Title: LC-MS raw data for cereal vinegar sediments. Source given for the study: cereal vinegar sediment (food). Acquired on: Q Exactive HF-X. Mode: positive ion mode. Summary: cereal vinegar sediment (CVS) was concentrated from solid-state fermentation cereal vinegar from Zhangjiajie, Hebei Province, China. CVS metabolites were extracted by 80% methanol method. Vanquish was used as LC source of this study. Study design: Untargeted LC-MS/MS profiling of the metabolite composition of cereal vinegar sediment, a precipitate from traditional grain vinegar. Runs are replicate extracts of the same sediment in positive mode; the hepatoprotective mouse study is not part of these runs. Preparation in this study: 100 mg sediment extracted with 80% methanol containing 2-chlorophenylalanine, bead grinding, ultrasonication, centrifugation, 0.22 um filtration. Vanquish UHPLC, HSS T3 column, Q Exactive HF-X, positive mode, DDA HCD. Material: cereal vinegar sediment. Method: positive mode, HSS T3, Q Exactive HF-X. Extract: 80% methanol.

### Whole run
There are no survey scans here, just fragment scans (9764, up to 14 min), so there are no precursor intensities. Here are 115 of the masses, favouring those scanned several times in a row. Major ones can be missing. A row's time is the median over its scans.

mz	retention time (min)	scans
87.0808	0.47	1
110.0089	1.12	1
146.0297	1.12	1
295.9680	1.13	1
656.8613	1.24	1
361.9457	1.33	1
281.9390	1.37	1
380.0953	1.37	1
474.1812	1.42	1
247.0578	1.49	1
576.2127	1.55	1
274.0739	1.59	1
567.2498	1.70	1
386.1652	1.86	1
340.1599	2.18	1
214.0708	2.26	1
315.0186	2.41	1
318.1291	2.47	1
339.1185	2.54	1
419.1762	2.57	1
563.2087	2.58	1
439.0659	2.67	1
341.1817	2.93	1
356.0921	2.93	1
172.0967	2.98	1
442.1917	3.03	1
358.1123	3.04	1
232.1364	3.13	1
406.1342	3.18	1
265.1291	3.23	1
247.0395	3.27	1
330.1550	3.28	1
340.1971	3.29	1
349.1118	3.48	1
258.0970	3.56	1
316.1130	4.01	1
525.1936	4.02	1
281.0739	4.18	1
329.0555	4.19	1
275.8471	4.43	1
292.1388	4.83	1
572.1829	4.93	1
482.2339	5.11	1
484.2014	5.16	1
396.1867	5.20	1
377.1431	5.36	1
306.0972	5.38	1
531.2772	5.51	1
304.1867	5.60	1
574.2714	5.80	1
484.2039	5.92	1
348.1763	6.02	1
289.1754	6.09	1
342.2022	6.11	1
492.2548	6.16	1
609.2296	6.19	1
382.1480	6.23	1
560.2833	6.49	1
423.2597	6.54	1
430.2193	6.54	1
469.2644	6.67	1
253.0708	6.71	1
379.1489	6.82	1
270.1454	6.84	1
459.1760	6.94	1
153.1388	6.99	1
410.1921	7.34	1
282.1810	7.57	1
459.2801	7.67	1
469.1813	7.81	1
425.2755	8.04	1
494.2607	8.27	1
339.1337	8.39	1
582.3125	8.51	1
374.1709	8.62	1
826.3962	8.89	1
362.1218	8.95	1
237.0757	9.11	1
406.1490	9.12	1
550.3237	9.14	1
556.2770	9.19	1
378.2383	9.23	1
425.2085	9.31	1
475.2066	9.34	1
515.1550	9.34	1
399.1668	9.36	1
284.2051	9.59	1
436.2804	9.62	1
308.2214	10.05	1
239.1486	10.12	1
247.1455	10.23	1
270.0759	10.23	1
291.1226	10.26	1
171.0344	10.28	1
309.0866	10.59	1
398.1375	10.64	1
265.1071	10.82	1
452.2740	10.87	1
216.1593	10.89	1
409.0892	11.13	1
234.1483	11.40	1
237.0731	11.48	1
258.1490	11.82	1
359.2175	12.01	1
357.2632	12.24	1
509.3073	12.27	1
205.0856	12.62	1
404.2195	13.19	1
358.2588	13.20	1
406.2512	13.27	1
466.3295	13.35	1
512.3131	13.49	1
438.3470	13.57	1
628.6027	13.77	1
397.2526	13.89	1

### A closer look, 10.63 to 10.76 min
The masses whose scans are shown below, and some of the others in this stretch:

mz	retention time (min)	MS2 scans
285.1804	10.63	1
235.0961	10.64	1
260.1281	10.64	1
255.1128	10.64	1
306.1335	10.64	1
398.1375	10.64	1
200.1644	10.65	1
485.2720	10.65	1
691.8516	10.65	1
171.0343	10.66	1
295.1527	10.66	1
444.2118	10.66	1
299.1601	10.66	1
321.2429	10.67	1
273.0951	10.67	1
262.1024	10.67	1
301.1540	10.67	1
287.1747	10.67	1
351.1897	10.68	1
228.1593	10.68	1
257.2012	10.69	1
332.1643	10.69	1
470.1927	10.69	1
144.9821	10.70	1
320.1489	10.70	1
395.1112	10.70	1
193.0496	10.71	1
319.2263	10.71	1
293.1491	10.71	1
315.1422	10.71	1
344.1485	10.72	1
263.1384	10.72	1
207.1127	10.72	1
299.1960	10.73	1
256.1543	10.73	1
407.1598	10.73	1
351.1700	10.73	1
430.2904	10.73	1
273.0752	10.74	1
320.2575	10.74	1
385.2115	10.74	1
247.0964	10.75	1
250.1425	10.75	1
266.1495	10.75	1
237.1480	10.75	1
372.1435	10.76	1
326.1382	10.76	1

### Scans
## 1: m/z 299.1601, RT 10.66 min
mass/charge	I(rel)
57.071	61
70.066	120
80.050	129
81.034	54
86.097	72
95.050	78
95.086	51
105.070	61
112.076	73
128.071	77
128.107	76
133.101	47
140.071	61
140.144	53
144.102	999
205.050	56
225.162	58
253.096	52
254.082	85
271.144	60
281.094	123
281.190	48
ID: Tentative composition C14H23N2O5+. This spectrum alone may not be enough to confirm it. Estimated probability 0.76.

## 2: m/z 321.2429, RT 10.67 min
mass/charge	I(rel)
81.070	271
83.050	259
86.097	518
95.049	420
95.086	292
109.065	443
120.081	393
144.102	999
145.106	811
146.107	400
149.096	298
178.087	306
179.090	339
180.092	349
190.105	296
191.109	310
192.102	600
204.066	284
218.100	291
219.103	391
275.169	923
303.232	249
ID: Small ions: 120.081 C8H10N+, 109.065 C7H9O+, 95.086 C7H11+, 95.049 C6H7O+, 86.097 C5H12N+.

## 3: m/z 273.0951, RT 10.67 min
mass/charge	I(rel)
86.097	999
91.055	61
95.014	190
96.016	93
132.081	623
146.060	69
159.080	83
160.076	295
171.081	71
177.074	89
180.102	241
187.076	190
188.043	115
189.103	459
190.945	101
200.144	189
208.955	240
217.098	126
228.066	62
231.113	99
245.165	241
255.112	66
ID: Small ions: 95.014 C5H3O2+, 91.055 C7H7+, 86.097 C5H12N+.

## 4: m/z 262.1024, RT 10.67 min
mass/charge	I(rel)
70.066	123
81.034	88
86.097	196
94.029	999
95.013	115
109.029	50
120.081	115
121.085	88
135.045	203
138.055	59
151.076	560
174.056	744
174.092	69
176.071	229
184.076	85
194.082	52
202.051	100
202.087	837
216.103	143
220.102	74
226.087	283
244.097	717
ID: Small ions: 120.081 C8H10N+, 95.013 C5H3O2+, 94.029 C5H4NO+, 81.034 C5H5O+, 70.066 C4H8N+.

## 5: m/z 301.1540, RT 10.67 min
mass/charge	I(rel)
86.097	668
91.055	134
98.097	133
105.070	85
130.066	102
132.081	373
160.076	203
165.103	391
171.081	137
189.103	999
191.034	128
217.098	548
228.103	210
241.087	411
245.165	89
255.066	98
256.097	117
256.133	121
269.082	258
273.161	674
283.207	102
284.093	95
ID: Tentative composition C17H21N2O3+. Estimated probability 0.52.

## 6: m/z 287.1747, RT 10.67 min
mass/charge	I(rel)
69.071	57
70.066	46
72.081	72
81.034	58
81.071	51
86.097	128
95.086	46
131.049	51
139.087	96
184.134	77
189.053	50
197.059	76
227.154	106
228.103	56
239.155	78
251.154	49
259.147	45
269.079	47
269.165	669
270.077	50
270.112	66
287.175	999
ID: Tentative composition C17H23N2O2+. Estimated probability 0.52.

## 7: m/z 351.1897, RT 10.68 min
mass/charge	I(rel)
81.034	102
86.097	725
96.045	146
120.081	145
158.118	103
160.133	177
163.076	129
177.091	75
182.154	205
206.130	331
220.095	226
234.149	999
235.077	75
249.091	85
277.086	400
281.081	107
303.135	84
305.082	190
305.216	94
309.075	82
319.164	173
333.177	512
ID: Small ions: 158.118 C8H16NO2+, 120.081 C8H10N+, 96.045 C5H6NO+, 86.097 C5H12N+, 81.034 C5H5O+.

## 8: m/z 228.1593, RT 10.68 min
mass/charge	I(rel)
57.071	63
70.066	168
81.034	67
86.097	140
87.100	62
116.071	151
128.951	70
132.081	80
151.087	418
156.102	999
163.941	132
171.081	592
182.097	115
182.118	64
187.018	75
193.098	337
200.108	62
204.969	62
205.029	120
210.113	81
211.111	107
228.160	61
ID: Fragments: 156.102 C8H14NO2+, 116.071 C5H10NO2+, 70.066 C4H8N+. Likely formula C12H21NO3 ([M+H]+, ion C12H22NO3+).

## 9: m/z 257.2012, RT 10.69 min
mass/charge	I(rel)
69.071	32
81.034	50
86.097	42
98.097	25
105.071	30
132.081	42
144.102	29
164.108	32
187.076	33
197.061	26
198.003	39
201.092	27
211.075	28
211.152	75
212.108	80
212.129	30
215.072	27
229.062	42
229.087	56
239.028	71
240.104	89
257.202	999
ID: Small ions: 132.081 C9H10N+, 105.071 C8H9+, 98.097 C6H12N+, 86.097 C5H12N+, 69.071 C5H9+.

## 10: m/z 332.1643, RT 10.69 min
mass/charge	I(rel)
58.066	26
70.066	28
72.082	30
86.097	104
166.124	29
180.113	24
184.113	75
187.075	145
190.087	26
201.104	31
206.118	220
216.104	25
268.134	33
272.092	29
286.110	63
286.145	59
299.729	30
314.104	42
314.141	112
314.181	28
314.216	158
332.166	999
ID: Small ions: 166.124 C10H16NO+, 86.097 C5H12N+, 72.082 C4H10N+, 70.066 C4H8N+, 58.066 C3H8N+.

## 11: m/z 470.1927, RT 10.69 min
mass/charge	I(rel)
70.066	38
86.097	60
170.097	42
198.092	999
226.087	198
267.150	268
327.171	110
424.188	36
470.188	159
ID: Small ions: 86.097 C5H12N+. Ranked ion formulas (unconfirmed): C25H32N3O2S2+, score 0.38; C24H28N3O7+, score 0.33.

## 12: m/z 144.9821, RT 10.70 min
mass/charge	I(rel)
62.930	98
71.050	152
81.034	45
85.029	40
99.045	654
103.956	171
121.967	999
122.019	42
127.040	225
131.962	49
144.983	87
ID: Likely inorganic or metal-containing ion. This scan alone may not settle the call. Estimated probability 0.78.

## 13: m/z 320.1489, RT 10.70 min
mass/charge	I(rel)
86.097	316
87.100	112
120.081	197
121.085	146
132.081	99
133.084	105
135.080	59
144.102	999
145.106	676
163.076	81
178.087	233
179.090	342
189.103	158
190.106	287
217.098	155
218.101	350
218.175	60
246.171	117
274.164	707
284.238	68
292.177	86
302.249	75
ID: Small ions: 144.102 C7H14NO2+, 132.081 C9H10N+, 120.081 C8H10N+, 86.097 C5H12N+.

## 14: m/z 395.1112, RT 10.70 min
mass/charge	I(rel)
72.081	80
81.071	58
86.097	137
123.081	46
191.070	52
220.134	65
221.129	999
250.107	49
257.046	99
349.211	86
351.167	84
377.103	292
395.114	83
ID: Neutral losses: H2O to 377.103. Small ions: 86.097 C5H12N+, 81.071 C6H9+, 72.081 C4H10N+. Ranked ion formulas (unconfirmed): C17H20ClN4O5+, score 0.31.

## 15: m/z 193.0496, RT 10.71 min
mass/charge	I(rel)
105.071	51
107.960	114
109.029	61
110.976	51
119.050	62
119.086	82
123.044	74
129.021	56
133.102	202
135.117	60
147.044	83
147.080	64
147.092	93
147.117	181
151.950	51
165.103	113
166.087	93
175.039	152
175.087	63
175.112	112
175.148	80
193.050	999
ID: Neutral losses: H2O to 175.039, CH2O2 to 147.044, C2H2O3 to 119.050. Peaks explained: 175.039 C10H7O3+, 147.044 C9H7O2+, 123.044 C7H7O2+, 119.050 C8H7O+, 109.029 C6H5O2+, 105.071 C8H9+. Tentative composition C10H9O4+.

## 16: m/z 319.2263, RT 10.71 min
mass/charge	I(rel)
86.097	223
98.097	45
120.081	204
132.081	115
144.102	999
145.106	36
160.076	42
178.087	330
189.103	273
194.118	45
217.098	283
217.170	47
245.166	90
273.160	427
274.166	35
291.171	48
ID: Small ions: 86.097 C5H12N+.

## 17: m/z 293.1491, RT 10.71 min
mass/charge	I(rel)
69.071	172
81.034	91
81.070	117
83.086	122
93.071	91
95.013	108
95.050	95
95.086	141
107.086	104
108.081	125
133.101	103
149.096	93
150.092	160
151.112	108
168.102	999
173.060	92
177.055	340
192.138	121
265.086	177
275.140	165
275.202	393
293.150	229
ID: Neutral losses: H2O to 275.140. Fragment formulas: 275.140 C15H19N2O3+, 177.055 C10H9O3+, 168.102 C9H14NO2+, 69.071 C5H9+. Tentative composition C15H21N2O4+. Estimated probability 0.60.

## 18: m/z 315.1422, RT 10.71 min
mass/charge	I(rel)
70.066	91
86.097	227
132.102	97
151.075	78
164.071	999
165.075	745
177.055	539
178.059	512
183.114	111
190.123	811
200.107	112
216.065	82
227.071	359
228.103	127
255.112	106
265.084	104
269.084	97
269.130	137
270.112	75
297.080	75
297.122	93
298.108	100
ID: Small ions: 86.097 C5H12N+, 70.066 C4H8N+.

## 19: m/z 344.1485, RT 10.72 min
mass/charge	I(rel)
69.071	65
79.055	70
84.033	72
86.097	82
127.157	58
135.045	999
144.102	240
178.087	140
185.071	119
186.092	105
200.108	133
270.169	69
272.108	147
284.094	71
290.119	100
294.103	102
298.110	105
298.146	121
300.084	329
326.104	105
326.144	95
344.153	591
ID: Neutral losses: 3 H2O to 290.119. Small ions: 144.102 C7H14NO2+, 86.097 C5H12N+, 79.055 C6H7+, 69.071 C5H9+.

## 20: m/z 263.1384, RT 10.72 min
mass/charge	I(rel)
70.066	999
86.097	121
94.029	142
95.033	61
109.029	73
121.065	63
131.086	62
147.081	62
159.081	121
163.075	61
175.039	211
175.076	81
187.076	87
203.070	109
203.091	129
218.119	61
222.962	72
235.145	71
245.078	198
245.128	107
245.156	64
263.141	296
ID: Tentative composition C14H19N2O3+. Estimated probability 0.54.
Ranked candidates for C14H18N2O3 [M+H]+:
- Prolylyphenylalanine, O=C(O)C(Cc1ccccc1)NC(=O)C1CCCN1: 18%
- not listed: 82%

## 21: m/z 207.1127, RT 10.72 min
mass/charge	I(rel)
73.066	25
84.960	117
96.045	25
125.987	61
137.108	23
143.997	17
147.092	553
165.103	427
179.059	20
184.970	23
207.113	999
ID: The ion is C11H15N2O2+. Estimated probability 0.99.

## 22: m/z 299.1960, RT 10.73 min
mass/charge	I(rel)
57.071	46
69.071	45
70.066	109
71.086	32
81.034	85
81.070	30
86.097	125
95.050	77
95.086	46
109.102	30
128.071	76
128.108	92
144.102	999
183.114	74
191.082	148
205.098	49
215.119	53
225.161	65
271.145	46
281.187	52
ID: Tentative composition C15H27N2O4+. This ion alone may not settle the call. Estimated probability 0.56.

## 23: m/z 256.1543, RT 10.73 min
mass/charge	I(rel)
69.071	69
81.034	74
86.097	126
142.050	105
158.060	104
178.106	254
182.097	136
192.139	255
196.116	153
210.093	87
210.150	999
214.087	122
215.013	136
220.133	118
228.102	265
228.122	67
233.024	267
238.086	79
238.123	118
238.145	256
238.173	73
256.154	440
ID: Neutral losses: H2O to 238.145, CH2O2 to 210.150, CH2O2 + H2O to 192.139. Assigned product ions: 238.145 C13H20NO3+, 210.150 C12H20NO2+, 192.139 C12H18NO+. Tentative composition C13H22NO4+. Estimated probability 0.86.

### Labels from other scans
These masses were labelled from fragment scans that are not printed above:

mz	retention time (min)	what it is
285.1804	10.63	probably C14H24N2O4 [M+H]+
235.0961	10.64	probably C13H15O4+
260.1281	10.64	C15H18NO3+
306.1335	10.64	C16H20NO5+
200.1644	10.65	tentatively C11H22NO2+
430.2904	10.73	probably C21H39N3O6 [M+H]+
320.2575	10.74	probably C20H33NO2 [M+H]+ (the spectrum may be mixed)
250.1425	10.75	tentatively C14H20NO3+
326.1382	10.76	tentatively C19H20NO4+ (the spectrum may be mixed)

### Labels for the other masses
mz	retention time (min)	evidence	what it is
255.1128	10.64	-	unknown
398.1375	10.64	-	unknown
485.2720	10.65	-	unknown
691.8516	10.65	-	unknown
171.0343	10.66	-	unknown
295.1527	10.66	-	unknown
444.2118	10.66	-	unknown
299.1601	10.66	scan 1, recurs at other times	tentatively C14H23N2O5+ (perhaps background, or a peak's tail)
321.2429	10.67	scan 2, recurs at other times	unknown (perhaps background, or a peak's tail)
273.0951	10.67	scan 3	unknown
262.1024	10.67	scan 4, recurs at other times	unknown (perhaps background, or a peak's tail)
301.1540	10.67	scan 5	tentatively C17H21N2O3+
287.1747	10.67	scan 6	tentatively C17H23N2O2+
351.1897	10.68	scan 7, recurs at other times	unknown (perhaps background, or a peak's tail)
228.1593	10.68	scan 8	probably C12H21NO3 [M+H]+
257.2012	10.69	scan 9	unknown
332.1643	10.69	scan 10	unknown
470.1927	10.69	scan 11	unknown
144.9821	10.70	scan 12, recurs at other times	probably an inorganic or metal-containing ion (perhaps background, or a peak's tail)
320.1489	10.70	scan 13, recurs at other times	unknown (perhaps background, or a peak's tail)
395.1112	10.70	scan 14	unknown
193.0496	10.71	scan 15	tentatively C10H9O4+
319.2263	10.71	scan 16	unknown
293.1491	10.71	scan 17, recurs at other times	tentatively C15H21N2O4+ (perhaps background, or a peak's tail)
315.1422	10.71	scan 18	unknown
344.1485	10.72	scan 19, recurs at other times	unknown (perhaps background, or a peak's tail)
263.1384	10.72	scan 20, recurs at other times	tentatively C14H19N2O3+ (perhaps background, or a peak's tail)
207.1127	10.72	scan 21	C11H15N2O2+
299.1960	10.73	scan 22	tentatively C15H27N2O4+
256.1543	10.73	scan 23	tentatively C13H22NO4+
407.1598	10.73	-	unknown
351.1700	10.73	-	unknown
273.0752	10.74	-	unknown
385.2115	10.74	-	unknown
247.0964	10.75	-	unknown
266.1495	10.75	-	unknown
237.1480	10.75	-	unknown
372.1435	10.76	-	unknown